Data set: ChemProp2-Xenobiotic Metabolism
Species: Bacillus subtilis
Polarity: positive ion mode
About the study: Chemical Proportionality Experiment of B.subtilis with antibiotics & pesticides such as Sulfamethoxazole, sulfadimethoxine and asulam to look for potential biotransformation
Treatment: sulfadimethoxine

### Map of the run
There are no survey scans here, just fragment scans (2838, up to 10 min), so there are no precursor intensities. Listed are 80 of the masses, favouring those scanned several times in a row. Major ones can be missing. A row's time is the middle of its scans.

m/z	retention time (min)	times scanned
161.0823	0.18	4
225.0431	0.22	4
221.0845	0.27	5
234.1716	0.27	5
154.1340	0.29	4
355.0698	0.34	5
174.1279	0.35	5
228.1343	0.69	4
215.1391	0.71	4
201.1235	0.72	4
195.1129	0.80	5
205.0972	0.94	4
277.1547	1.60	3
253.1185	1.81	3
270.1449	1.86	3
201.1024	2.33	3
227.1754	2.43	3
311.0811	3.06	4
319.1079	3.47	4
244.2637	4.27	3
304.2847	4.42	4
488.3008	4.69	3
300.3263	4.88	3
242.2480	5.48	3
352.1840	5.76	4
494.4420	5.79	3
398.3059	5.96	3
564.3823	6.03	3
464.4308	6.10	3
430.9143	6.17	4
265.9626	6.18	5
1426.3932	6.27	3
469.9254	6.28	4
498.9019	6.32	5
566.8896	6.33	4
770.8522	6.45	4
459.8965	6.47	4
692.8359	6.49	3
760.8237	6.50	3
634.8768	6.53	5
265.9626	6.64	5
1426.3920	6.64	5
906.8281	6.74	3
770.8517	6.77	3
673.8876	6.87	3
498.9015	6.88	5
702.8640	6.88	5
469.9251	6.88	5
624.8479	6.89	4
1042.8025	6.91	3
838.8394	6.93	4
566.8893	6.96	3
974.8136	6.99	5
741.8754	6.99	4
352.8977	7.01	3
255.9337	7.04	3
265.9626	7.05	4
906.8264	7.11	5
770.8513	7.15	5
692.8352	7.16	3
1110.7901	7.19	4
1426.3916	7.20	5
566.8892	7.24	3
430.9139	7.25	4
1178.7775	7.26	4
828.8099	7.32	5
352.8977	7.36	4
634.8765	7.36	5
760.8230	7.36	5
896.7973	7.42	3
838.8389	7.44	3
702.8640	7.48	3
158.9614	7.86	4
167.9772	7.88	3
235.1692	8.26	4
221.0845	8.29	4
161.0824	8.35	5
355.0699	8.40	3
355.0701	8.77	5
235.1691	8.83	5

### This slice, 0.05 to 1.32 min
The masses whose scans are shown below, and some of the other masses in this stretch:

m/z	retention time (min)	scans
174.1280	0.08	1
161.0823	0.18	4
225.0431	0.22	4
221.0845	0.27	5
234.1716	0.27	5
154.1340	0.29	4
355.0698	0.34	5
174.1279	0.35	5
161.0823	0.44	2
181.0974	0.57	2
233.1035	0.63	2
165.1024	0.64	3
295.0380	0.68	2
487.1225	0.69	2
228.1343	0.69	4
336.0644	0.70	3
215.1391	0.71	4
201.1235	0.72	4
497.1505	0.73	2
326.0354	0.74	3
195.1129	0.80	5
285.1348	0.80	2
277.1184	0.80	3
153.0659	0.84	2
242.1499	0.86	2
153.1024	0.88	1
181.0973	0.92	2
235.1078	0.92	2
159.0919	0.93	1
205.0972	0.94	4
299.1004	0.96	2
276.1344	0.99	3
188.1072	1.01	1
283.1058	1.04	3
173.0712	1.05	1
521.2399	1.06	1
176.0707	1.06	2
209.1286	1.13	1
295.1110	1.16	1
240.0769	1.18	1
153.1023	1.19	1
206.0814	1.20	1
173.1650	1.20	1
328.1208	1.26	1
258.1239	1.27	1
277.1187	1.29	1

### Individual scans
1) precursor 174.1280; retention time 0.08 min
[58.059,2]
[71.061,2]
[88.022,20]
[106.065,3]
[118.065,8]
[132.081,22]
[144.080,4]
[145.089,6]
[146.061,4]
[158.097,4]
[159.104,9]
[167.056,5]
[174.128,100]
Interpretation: Tentatively 2,2,4-Trimethyl-1,2-dihydroquinoline, CC1=CC(C)(C)Nc2ccccc21 (C12H15N, [M+H]+). Estimated probability 0.66.
Chance of each structure for C12H15N [M+H]+:
2,2,4-Trimethyl-1,2-dihydroquinoline, CC1=CC(C)(C)Nc2ccccc21 (0.66)
not listed (0.34)
Peaks:
106.065 C7H8N+ (C5H8 lost)
118.065 C8H8N+ (C4H8 lost)
132.081 C9H10N+ (C3H6 lost)
144.080 C10H10N+ (C2H6 lost)
145.089 C10H11N+•
158.097 C11H12N+ (CH4 lost)
159.104 C11H13N+•
174.128 precursor

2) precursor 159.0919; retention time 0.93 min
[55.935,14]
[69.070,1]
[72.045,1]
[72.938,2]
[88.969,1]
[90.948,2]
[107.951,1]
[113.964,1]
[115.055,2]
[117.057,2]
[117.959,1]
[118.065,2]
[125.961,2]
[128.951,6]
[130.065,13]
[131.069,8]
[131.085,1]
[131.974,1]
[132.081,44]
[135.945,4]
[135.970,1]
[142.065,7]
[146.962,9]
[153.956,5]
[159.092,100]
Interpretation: Ion formula C10H11N2+; adduct and structure open. Estimated probability 0.96.
Peaks:
115.055 C9H7+ (CH4N2 lost)
118.065 C8H8N+ (C2H3N lost)
130.065 C9H8N+ (CH3N lost)
132.081 C9H10N+ (HCN lost)
142.065 C10H8N+ (NH3 lost)
159.092 precursor

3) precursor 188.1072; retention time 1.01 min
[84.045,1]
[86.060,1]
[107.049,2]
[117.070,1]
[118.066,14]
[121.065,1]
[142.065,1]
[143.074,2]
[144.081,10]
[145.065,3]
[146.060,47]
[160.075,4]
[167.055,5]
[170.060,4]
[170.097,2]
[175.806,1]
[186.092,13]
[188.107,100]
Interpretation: Ion formula C12H14NO+; adduct and structure open. Estimated probability 0.99.
Peaks:
107.049 C7H7O+ (C5H7N lost)
118.066 C8H8N+ (C4H6O lost)
144.081 C10H10N+ (C2H4O lost)
145.065 C10H9O+ (C2H5N lost)
146.060 C9H8NO+ (C3H6 lost)
160.075 C10H10NO+ (C2H4 lost)
170.097 C12H12N+ (H2O lost)
188.107 precursor

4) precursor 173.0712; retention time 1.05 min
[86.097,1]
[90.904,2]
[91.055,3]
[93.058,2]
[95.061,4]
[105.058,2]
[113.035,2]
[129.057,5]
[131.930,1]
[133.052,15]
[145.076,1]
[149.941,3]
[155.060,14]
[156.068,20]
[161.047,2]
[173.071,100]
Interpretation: C10H9N2O+; most likely C10H8N2O as [M+H]+. No structure assigned. Estimated probability 0.86.
Chance of each structure for C10H8N2O [M+H]+:
4-quinolylaldoxime, ON=Cc1ccnc2ccccc12 (0.18)
1-oxido-2-phenylpyrazin-1-ium, [O-][n+]1ccncc1-c1ccccc1 (0.18)
1-oxido-3-phenylpyrazin-1-ium, [O-][n+]1ccnc(-c2ccccc2)c1 (0.03)
not listed (0.61)
Peaks:
91.055 C7H7+ (C3H2N2O lost)
129.057 C9H7N+•
133.052 C8H7NO+•
145.076 C9H9N2+ (CO lost)
155.060 C10H7N2+ (H2O lost)
156.068 C10H8N2+•
173.071 precursor

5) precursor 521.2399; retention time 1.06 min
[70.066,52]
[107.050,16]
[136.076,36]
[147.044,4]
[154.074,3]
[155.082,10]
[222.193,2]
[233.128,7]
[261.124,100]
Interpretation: Ion formula C28H33N4O6+; adduct and structure open. Estimated probability 1.00. Class: Carboxylic acids and derivatives.
Peaks:
70.066 C4H8N+
107.050 C7H7O+
136.076 C8H10NO+
155.082 C7H11N2O2+
233.128 C13H17N2O2+
261.124 C14H17N2O3+

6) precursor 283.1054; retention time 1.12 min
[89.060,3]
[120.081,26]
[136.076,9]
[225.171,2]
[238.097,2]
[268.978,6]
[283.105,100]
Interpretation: cyclo(tyrosyl-prolyl), O=C1NC(Cc2ccc(O)cc2)C(=O)N2CCCC12 or a close isomer (C14H16N2O3, [M+Na]+). Estimated probability 0.93. Class: Carboxylic acids and derivatives. This ion alone may not settle the call.
Peaks:
120.081 C8H10N+
136.076 C8H10NO+
283.105 precursor

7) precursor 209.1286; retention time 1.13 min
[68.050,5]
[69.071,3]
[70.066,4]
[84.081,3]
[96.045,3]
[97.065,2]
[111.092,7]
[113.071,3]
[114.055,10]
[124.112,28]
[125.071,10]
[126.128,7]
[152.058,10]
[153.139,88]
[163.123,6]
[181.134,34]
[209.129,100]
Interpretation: Ion formula C11H17N2O2+; adduct and structure open. Estimated probability 0.94.
Peaks:
68.050 C4H6N+
70.066 C4H8N+
111.092 C6H11N2+ (C5H6O2 lost)
114.055 C5H8NO2+ (C6H9N lost)
124.112 C8H14N+ (C3H3NO2 lost)
125.071 C6H9N2O+ (C5H8O lost)
126.128 C8H16N+ (C3HNO2 lost)
152.058 C7H8N2O2+•
153.139 C9H17N2+ (C2O2 lost)
163.123 C10H15N2+ (CH2O2 lost)
181.134 C10H17N2O+ (CO lost)
209.129 precursor

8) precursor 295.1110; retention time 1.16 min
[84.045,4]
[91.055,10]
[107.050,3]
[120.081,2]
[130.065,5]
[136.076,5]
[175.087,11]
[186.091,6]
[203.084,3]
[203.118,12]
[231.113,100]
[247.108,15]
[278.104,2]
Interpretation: C14H19N2O3S+; most likely C14H18N2O3S as [M+H]+. No structure assigned. Estimated probability 0.95. Class: Carboxylic acids and derivatives.
Peaks:
91.055 C7H7+
130.065 C9H8N+
136.076 C8H10NO+
175.087 C10H11N2O+
186.091 C12H12NO+
203.118 C12H15N2O+ (C2H4O2S lost)
231.113 C13H15N2O2+ (CH4OS lost)
247.108 C13H15N2O3+ (CH4S lost)

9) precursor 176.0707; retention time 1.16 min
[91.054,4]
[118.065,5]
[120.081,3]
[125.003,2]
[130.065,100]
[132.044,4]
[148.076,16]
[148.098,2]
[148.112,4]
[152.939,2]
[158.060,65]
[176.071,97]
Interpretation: C10H10NO2+; most likely C10H9NO2 as [M+H]+. No structure assigned. Estimated probability 0.94.
Peaks:
91.054 C7H7+ (C3H3NO2 lost)
118.065 C8H8N+ (C2H2O2 lost)
130.065 C9H8N+ (CH2O2 lost)
148.076 C9H10NO+ (CO lost)
158.060 C10H8NO+ (H2O lost)
176.071 precursor

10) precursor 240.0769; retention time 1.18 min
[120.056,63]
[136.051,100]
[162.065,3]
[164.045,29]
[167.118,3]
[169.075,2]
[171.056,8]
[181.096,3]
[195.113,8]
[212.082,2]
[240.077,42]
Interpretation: C13H10N3O2+; most likely C13H9N3O2 as [M+H]+. No structure assigned. Estimated probability 0.98.
Peaks:
120.056 C6H6N3+
136.051 C6H6N3O+
164.045 C7H6N3O2+ (C6H4 lost)
171.056 C10H7N2O+ (C3H3NO lost)
240.077 precursor

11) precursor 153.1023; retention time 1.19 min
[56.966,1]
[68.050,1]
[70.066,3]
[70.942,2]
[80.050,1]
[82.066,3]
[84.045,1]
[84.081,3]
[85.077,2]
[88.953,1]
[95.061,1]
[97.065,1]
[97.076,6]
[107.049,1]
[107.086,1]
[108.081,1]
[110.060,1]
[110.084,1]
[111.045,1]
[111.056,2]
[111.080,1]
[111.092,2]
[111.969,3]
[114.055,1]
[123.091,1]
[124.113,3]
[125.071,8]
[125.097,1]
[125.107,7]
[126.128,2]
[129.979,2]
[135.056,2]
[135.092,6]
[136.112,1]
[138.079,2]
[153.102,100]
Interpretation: Ion formula C8H13N2O+; adduct and structure open. Estimated probability 0.99.
Peaks:
68.050 C4H6N+ (C4H7NO lost)
70.066 C4H8N+ (C4H5NO lost)
80.050 C5H6N+ (C3H7NO lost)
82.066 C5H8N+ (C3H5NO lost)
84.045 C4H6NO+ (C4H7N lost)
84.081 C5H10N+ (C3H3NO lost)
85.077 C4H9N2+ (C4H4O lost)
95.061 C5H7N2+ (C3H6O lost)
97.065 C6H9O+ (C2H4N2 lost)
97.076 C5H9N2+ (C3H4O lost)
107.049 C7H7O+ (CH6N2 lost)
108.081 C7H10N+ (CH3NO lost)
110.060 C6H8NO+ (C2H5N lost)
111.056 C5H7N2O+ (C3H6 lost)
111.080 C7H11O+ (CH2N2 lost)
111.092 C6H11N2+ (C2H2O lost)
123.091 C7H11N2+ (CH2O lost)
125.071 C6H9N2O+ (C2H4 lost)
125.107 C7H13N2+ (CO lost)
135.092 C8H11N2+ (H2O lost)
138.079 C7H10N2O+•
153.102 precursor

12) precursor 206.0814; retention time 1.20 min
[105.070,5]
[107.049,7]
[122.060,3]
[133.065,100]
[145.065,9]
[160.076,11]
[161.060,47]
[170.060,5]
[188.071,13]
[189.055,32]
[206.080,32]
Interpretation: Ion formula C11H12NO3+; adduct and structure open. Estimated probability 1.00.
Peaks:
105.070 C8H9+
107.049 C7H7O+ (C4H5NO2 lost)
133.065 C9H9O+ (C2H3NO2 lost)
145.065 C10H9O+ (CH3NO2 lost)
160.076 C10H10NO+ (CH2O2 lost)
161.060 C10H9O2+ (CH3NO lost)
170.060 C11H8NO+ (2 H2O lost)
188.071 C11H10NO2+ (H2O lost)
189.055 C11H9O3+ (NH3 lost)
206.080 precursor

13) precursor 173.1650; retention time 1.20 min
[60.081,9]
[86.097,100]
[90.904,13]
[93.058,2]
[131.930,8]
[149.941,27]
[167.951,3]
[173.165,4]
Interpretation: C9H21N2O+; most likely C9H20N2O as [M+H]+. No structure assigned. Estimated probability 0.97. Class: Carboxylic acids and derivatives.
Peaks:
60.081 C3H10N+
86.097 C5H12N+ (C4H9NO lost)
173.165 precursor

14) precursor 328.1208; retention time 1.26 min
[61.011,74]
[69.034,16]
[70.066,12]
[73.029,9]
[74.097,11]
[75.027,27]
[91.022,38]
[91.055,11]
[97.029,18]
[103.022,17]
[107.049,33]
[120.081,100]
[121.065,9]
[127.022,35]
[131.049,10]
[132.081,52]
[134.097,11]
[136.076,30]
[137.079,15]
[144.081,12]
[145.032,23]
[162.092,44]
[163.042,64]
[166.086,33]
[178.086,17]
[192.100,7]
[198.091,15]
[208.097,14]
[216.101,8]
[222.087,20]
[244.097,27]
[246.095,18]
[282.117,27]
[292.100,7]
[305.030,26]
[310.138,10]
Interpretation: C15H22NO5S+; most likely C15H21NO5S as [M+H]+. No structure assigned. Estimated probability 0.93. Class: Carboxylic acids and derivatives.
Peaks:
61.011 C2H5S+
69.034 C4H5O+
70.066 C4H8N+
73.029 C3H5O2+
74.097 C4H12N+
75.027 C3H7S+
91.022 C3H7OS+
91.055 C7H7+
97.029 C5H5O2+
103.022 C4H7OS+
107.049 C7H7O+
120.081 C8H10N+
121.065 C8H9O+
127.022 C6H7OS+
131.049 C9H7O+
132.081 C9H10N+
134.097 C9H12N+
136.076 C8H10NO+
144.081 C10H10N+
145.032 C6H9O2S+
162.092 C10H12NO+
163.042 C6H11O3S+
166.086 C9H12NO2+
178.086 C10H12NO2+
198.091 C13H12NO+
208.097 C11H14NO3+
244.097 C14H14NO3+
246.095 C14H16NOS+
282.117 C14H20NO3S+ (CH2O2 lost)
292.100 C15H18NO3S+ (2 H2O lost)

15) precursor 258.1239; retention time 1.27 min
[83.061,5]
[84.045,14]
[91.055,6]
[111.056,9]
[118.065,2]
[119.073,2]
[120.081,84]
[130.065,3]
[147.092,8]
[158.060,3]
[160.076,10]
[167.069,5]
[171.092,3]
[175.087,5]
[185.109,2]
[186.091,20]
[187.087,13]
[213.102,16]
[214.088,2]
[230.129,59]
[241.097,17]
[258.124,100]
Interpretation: Ion formula C14H16N3O2+; adduct and structure open. Estimated probability 0.99. Class: Carboxylic acids and derivatives.
Peaks:
83.061 C4H7N2+
84.045 C4H6NO+
91.055 C7H7+
111.056 C5H7N2O+
120.081 C8H10N+
147.092 C9H11N2+
160.076 C10H10NO+ (C4H6N2O lost)
175.087 C10H11N2O+ (C4H5NO lost)
186.091 C12H12NO+ (C2H4N2O lost)
187.087 C11H11N2O+ (C3H5NO lost)
213.102 C13H13N2O+ (CH3NO lost)
230.129 C13H16N3O+ (CO lost)
241.097 C14H13N2O2+ (NH3 lost)
258.124 precursor

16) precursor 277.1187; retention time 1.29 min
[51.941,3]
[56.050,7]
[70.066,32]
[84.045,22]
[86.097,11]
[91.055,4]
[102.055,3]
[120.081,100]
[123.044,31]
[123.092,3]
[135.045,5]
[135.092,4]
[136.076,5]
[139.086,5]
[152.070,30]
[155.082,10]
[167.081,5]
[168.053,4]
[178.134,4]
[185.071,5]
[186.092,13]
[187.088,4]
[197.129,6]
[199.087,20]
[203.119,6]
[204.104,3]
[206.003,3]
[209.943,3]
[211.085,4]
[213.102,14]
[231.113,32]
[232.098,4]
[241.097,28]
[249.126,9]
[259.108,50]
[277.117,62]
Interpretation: C14H17N2O4+; most likely C14H16N2O4 as [M+H]+. No structure assigned. Estimated probability 0.81. Class: Carboxylic acids and derivatives.
Peaks:
56.050 C3H6N+
70.066 C4H8N+
84.045 C4H6NO+
86.097 C5H12N+
91.055 C7H7+
120.081 C8H10N+
123.044 C7H7O2+
135.045 C8H7O2+
136.076 C8H10NO+
139.086 C7H11N2O+
152.070 C8H10NO2+
155.082 C7H11N2O2+
167.081 C8H11N2O2+
185.071 C11H9N2O+ (C3H8O3 lost)
186.092 C12H12NO+ (C2H5NO3 lost)
199.087 C12H11N2O+ (C2H6O3 lost)
203.119 C12H15N2O+ (C2H2O3 lost)
213.102 C13H13N2O+ (CH2O2 + H2O lost)
231.113 C13H15N2O2+ (CH2O2 lost)
241.097 C14H13N2O2+ (2 H2O lost)
259.108 C14H15N2O3+ (H2O lost)
277.117 precursor

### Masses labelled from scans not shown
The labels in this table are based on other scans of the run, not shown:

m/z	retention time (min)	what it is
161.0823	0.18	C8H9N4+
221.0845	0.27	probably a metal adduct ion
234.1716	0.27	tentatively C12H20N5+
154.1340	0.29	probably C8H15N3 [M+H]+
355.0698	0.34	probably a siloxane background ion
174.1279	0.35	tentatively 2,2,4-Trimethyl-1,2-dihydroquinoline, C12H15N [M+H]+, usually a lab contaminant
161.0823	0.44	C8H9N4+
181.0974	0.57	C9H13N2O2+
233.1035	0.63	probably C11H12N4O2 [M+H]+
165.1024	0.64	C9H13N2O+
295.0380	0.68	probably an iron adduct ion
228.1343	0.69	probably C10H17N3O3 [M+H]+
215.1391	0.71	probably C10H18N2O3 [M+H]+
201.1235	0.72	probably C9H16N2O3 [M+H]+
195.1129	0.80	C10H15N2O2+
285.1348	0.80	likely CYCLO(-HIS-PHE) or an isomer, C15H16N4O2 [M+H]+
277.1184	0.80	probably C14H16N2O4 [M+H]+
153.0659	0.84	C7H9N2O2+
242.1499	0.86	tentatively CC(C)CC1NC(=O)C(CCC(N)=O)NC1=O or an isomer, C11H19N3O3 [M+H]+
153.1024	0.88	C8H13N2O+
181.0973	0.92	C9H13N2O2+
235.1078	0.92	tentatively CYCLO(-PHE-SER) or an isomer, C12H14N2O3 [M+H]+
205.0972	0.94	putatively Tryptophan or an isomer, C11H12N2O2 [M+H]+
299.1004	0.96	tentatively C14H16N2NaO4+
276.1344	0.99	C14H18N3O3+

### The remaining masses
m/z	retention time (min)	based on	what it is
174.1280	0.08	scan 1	tentatively 2,2,4-Trimethyl-1,2-dihydroquinoline, C12H15N [M+H]+, usually a lab contaminant
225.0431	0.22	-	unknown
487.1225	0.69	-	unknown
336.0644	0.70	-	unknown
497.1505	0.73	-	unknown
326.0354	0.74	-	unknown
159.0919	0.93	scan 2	C10H11N2+
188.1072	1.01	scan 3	C12H14NO+
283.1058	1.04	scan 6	likely cyclo(tyrosyl-prolyl) or an isomer, C14H16N2O3 [M+Na]+
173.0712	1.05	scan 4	probably C10H8N2O [M+H]+
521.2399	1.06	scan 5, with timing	probably [2M+H]+ of the molecule that gives 283.1058 (likely cyclo(tyrosyl-prolyl) or an isomer)
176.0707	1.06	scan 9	probably C10H9NO2 [M+H]+
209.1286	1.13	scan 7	C11H17N2O2+
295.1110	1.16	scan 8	probably C14H18N2O3S [M+H]+
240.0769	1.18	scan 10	probably C13H9N3O2 [M+H]+
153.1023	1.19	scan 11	C8H13N2O+
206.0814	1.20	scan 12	C11H12NO3+
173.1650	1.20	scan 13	probably C9H20N2O [M+H]+
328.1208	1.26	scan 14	probably C15H21NO5S [M+H]+
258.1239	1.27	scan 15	C14H16N3O2+
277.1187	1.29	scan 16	probably C14H16N2O4 [M+H]+

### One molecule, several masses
- At 1.04 min, 2 masses probably come from one molecule, likely cyclo(tyrosyl-prolyl) or an isomer (C14H16N2O3): 283.1058 [M+Na]+ and 521.2399 [2M+H]+.